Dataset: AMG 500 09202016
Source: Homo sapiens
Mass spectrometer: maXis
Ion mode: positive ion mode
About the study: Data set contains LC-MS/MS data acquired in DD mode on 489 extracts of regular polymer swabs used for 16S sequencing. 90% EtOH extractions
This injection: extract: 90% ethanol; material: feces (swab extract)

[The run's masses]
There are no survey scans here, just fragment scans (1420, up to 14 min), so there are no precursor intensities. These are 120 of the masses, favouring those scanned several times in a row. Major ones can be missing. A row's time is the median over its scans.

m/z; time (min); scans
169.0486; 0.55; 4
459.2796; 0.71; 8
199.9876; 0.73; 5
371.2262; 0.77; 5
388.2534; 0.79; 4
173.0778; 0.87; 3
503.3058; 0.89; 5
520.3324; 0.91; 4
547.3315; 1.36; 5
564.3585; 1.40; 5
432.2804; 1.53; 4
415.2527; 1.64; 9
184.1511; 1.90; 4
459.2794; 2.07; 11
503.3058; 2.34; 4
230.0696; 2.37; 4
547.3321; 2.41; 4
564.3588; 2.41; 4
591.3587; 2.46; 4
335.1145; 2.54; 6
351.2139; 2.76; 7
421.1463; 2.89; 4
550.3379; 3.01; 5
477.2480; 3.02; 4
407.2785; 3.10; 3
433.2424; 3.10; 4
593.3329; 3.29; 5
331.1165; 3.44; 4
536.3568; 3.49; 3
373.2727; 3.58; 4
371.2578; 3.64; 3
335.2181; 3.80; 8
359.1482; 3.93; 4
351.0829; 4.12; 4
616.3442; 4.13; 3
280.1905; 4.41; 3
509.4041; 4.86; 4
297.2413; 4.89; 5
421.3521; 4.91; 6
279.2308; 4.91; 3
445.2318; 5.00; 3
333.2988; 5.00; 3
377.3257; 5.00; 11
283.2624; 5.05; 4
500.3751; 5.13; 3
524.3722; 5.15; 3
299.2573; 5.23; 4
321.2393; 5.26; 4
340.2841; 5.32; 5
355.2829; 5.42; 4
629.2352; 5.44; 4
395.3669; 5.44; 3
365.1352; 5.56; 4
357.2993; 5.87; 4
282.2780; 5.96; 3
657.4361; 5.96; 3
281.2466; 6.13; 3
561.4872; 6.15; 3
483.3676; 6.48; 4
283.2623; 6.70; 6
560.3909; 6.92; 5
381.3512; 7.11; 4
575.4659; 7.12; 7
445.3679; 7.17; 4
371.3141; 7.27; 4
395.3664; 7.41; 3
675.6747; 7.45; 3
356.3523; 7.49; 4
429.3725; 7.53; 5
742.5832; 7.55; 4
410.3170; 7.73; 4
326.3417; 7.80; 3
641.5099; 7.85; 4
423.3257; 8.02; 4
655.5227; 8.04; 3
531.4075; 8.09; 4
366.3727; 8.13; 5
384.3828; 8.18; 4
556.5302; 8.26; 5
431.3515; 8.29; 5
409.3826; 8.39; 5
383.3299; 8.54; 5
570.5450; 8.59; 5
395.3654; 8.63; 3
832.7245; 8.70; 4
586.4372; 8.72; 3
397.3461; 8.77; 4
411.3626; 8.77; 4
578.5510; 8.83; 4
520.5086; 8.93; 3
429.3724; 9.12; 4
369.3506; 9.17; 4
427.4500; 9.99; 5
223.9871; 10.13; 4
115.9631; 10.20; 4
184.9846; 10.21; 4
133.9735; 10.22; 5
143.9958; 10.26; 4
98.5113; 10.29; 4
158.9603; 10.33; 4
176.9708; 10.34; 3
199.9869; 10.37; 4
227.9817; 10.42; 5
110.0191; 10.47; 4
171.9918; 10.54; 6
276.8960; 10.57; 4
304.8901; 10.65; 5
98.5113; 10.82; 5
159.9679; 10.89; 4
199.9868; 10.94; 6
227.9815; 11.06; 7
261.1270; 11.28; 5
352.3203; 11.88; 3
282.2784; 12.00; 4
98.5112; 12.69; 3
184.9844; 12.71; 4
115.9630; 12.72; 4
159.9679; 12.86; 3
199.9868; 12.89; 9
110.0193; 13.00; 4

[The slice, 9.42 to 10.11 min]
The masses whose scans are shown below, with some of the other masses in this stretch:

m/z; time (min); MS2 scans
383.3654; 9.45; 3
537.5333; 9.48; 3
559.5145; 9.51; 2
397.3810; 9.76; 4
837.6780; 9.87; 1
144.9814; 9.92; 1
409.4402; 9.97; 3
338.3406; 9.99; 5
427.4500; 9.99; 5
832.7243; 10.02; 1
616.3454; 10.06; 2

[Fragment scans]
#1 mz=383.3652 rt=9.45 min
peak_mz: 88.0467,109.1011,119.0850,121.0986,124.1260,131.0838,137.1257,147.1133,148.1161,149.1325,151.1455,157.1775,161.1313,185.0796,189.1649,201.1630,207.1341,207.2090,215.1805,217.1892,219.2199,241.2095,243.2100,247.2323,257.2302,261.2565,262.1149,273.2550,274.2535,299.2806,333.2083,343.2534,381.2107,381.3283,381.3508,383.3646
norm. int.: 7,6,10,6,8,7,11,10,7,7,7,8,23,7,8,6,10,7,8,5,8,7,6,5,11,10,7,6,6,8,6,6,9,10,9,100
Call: Assigned ions: 261.2565 C19H33+, 207.2090 C15H27+, 161.1313 C12H17+, 119.0850 C9H11+. Tentative composition C28H47+.

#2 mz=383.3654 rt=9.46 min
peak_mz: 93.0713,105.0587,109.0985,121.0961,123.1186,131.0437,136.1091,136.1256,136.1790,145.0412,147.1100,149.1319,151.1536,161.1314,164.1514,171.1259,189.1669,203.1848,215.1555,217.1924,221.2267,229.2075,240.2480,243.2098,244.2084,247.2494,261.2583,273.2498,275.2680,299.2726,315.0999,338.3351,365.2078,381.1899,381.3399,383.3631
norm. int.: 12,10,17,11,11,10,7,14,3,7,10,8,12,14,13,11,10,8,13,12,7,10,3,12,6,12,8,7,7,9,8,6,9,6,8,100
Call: The ion is C28H47+. A better scan would help confirm this.

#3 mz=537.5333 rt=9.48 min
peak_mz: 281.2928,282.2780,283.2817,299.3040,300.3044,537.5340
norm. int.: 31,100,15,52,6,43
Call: Assigned ions: 299.3040 C18H39N2O+, 282.2780 C18H36NO+. Tentatively N-[2-(hexadecanoylamino)ethyl]hexadecanamide, CCCCCCCCCCCCCCCC(=O)NCCNC(=O)CCCCCCCCCCCCCCC or a related isomer (C34H68N2O2, [M+H]+).

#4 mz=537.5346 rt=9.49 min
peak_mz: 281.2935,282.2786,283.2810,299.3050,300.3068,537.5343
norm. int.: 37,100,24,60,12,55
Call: Peaks explained: 299.3050 C18H39N2O+, 282.2786 C18H36NO+, 281.2935 C18H37N2+. Tentatively N-[2-(hexadecanoylamino)ethyl]hexadecanamide, CCCCCCCCCCCCCCCC(=O)NCCNC(=O)CCCCCCCCCCCCCCC or a related isomer (C34H68N2O2, [M+H]+). Likely class: Fatty Acyls.

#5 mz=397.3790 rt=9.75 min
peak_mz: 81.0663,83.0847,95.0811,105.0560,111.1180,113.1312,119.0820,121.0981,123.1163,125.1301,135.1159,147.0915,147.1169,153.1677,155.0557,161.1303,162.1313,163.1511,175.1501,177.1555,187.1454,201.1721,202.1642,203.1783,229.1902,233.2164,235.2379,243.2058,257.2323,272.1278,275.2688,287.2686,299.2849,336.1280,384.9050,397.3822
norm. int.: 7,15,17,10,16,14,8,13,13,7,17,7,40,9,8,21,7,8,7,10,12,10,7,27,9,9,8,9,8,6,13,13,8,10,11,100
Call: Low-mass fragments fit 135.1159 C10H15+, 123.1163 C9H15+, 113.1312 C8H17+, 83.0847 C6H11+. No formula scored well. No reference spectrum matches.

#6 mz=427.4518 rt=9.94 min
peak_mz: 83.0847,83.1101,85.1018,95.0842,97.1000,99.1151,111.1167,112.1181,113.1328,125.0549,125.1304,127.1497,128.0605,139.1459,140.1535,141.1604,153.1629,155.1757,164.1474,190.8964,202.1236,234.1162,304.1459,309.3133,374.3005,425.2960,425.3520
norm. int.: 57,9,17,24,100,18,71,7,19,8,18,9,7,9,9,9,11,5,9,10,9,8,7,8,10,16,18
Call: Tentative formulas, best first: C28H59O2+, score 0.51. If right, neutral C28H58O2, [M+H]+. Assuming C28H59O2+: fragment formulas: 153.1629 C11H21+, 111.1167 C8H15+, 99.1151 C7H15+, 97.1000 C7H13+, 95.0842 C7H11+, 83.0847 C6H11+. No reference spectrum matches.

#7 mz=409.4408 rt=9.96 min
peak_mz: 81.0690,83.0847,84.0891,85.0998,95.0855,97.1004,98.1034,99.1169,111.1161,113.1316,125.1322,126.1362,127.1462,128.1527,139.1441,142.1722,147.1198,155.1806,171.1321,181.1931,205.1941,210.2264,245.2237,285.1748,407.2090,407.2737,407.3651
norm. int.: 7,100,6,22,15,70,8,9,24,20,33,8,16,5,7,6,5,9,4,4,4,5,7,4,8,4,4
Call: Peaks explained: 125.1322 C9H17+, 111.1161 C8H15+, 97.1004 C7H13+, 83.0847 C6H11+. Likely formula C28H56O ([M+H]+, ion C28H57O+).

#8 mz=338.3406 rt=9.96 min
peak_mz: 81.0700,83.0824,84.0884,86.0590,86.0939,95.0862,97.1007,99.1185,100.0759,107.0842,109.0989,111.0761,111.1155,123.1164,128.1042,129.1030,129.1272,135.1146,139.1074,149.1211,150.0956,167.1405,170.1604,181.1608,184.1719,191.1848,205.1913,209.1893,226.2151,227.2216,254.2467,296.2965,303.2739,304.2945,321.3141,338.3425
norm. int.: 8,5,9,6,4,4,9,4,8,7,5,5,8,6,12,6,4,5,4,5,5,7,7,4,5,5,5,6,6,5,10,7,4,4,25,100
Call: Low-mass fragments fit 111.1155 C8H15+, 107.0842 C8H11+, 100.0759 C5H10NO+, 97.1007 C7H13+, 81.0700 C6H9+. No formula scored well. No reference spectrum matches.

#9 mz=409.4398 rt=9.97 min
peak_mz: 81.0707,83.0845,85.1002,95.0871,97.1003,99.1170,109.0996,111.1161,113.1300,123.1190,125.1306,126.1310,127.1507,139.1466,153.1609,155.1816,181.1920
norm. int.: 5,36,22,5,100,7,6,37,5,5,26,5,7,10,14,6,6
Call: Assigned product ions: 111.1161 C8H15+, 97.1003 C7H13+. Likely formula C28H56O ([M+H]+, ion C28H57O+).

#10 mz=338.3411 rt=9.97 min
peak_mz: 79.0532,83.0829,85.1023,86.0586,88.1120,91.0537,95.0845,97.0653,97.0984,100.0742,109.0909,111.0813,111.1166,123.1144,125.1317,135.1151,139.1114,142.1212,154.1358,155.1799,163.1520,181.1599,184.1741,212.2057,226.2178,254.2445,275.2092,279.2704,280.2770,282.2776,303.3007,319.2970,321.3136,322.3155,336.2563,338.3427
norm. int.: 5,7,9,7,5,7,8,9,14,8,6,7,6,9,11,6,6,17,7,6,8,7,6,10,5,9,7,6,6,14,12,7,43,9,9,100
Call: Neutral losses: NH3 to 321.3136, C4H8 to 282.2776. Low-mass fragments fit 139.1114 C9H15O+, 125.1317 C9H17+, 95.0845 C7H11+, 91.0537 C7H7+, 86.0586 C4H8NO+. Often a marker: 91.0537 (benzyl or tropylium); isomers are possible. No formula scored well. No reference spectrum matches.

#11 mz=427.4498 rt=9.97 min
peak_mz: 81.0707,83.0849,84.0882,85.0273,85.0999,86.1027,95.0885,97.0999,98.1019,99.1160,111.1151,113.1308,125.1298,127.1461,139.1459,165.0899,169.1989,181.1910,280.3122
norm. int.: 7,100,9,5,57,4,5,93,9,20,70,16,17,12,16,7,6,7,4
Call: Fragments: 111.1151 C8H15+, 97.0999 C7H13+, 85.0999 C6H13+, 83.0849 C6H11+. Tentative composition C28H59O2+.
Possible structures for C28H58O2 [M+H]+ (probability): 1,28-Octacosanediol, OCCCCCCCCCCCCCCCCCCCCCCCCCCCCO (0.15); none of these (0.85)

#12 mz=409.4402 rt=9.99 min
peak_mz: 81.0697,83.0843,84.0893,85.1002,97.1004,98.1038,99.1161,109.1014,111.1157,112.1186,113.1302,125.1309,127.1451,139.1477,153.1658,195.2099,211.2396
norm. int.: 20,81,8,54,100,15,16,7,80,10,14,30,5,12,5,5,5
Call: Fragments: 111.1157 C8H15+, 97.1004 C7H13+, 85.1002 C6H13+, 83.0843 C6H11+. Likely formula C28H56O ([M+H]+, ion C28H57O+).

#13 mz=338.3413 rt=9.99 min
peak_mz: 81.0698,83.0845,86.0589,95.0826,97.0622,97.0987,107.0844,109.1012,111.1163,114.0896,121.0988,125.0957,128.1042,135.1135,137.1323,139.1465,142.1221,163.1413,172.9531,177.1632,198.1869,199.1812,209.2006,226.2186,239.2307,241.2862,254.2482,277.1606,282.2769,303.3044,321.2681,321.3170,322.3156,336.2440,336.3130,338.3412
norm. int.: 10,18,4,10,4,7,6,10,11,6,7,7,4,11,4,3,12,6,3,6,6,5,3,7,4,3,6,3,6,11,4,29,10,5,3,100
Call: Neutral losses: C4H8 to 282.2769. The ion is C22H44NO+.

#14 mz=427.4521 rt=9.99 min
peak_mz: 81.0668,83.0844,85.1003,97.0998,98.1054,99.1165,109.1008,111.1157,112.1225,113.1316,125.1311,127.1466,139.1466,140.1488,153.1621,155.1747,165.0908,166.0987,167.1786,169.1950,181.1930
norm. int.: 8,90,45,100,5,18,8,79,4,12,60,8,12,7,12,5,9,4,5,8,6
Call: Peaks explained: 97.0998 C7H13+, 83.0844 C6H11+. Tentative composition C28H59O2+.
Possible structures for C28H58O2 [M+H]+ (probability): 1,28-Octacosanediol, OCCCCCCCCCCCCCCCCCCCCCCCCCCCCO (0.15); none of these (0.85)

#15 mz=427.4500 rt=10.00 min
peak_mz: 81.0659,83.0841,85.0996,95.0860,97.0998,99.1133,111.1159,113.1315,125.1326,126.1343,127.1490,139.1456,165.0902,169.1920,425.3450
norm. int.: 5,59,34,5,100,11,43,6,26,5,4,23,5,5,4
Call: Fragments: 111.1159 C8H15+, 97.0998 C7H13+, 83.0841 C6H11+. Tentative composition C28H59O2+.
Possible structures for C28H58O2 [M+H]+ (probability): 1,28-Octacosanediol, OCCCCCCCCCCCCCCCCCCCCCCCCCCCCO (0.15); none of these (0.85)

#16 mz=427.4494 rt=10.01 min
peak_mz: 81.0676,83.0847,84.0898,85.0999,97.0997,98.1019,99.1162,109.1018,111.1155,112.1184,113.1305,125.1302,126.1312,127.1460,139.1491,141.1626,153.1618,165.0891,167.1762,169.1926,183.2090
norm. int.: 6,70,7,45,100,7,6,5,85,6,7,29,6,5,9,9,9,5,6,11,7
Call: Tentative composition C28H59O2+.
Possible structures for C28H58O2 [M+H]+ (probability): 1,28-Octacosanediol, OCCCCCCCCCCCCCCCCCCCCCCCCCCCCO (0.15); none of these (0.85)

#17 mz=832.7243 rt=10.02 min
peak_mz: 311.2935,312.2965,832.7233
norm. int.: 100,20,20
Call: Tentative composition C48H98NO9+.
Possible structures for C48H94O9 [M+NH4]+ (probability): CCCCCCCCCCCCCCCCCC(=O)OCCOCCOCCOCCOCCOCCOC(=O)CCCCCCCCCCCCCCCCC (0.32); none of these (0.68)

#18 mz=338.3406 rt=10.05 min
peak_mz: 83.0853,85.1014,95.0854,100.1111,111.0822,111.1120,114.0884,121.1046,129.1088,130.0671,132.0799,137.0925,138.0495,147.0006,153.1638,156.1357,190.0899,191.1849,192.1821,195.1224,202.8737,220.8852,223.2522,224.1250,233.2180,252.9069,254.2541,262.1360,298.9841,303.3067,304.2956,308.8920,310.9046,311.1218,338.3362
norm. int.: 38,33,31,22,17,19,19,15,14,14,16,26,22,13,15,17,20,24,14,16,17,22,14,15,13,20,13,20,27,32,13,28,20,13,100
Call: Fragment formulas: 85.1014 C6H13+, 83.0853 C6H11+. Tentative composition C22H44NO+.

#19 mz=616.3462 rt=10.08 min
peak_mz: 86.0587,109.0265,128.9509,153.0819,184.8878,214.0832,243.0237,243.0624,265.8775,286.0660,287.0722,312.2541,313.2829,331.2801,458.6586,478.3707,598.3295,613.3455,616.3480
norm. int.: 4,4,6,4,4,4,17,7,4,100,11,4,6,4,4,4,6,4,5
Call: Likely formula C27H54NO12P ([M+H]+, ion C27H55NO12P+). A better scan would help confirm this.

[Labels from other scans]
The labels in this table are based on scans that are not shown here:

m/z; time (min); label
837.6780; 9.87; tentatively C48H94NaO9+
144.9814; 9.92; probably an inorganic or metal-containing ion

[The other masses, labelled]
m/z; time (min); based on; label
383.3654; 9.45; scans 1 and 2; tentatively C28H47+
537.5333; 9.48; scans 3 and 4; tentatively N-[2-(hexadecanoylamino)ethyl]hexadecanamide or an isomer, C34H68N2O2 [M+H]+, usually a lab contaminant
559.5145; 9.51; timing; probably [M+Na]+ of the molecule that gives 537.5333 (tentatively N-[2-(hexadecanoylamino)ethyl]hexadecanamide or an isomer), usually a lab contaminant
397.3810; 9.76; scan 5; no label
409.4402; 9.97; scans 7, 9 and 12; probably C28H56O [M+H]+
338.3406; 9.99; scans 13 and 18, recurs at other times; probably C22H44NO+ (perhaps background, or a peak's tail)
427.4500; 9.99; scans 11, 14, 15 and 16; tentatively C28H59O2+
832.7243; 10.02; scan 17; tentatively C48H98NO9+
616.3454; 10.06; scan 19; probably C27H54NO12P [M+H]+

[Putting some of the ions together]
- At 9.48 min, 2 masses probably come from one molecule, tentatively N-[2-(hexadecanoylamino)ethyl]hexadecanamide or an isomer (C34H68N2O2), usually a lab contaminant: 537.5333 [M+H]+ and 559.5145 [M+Na]+.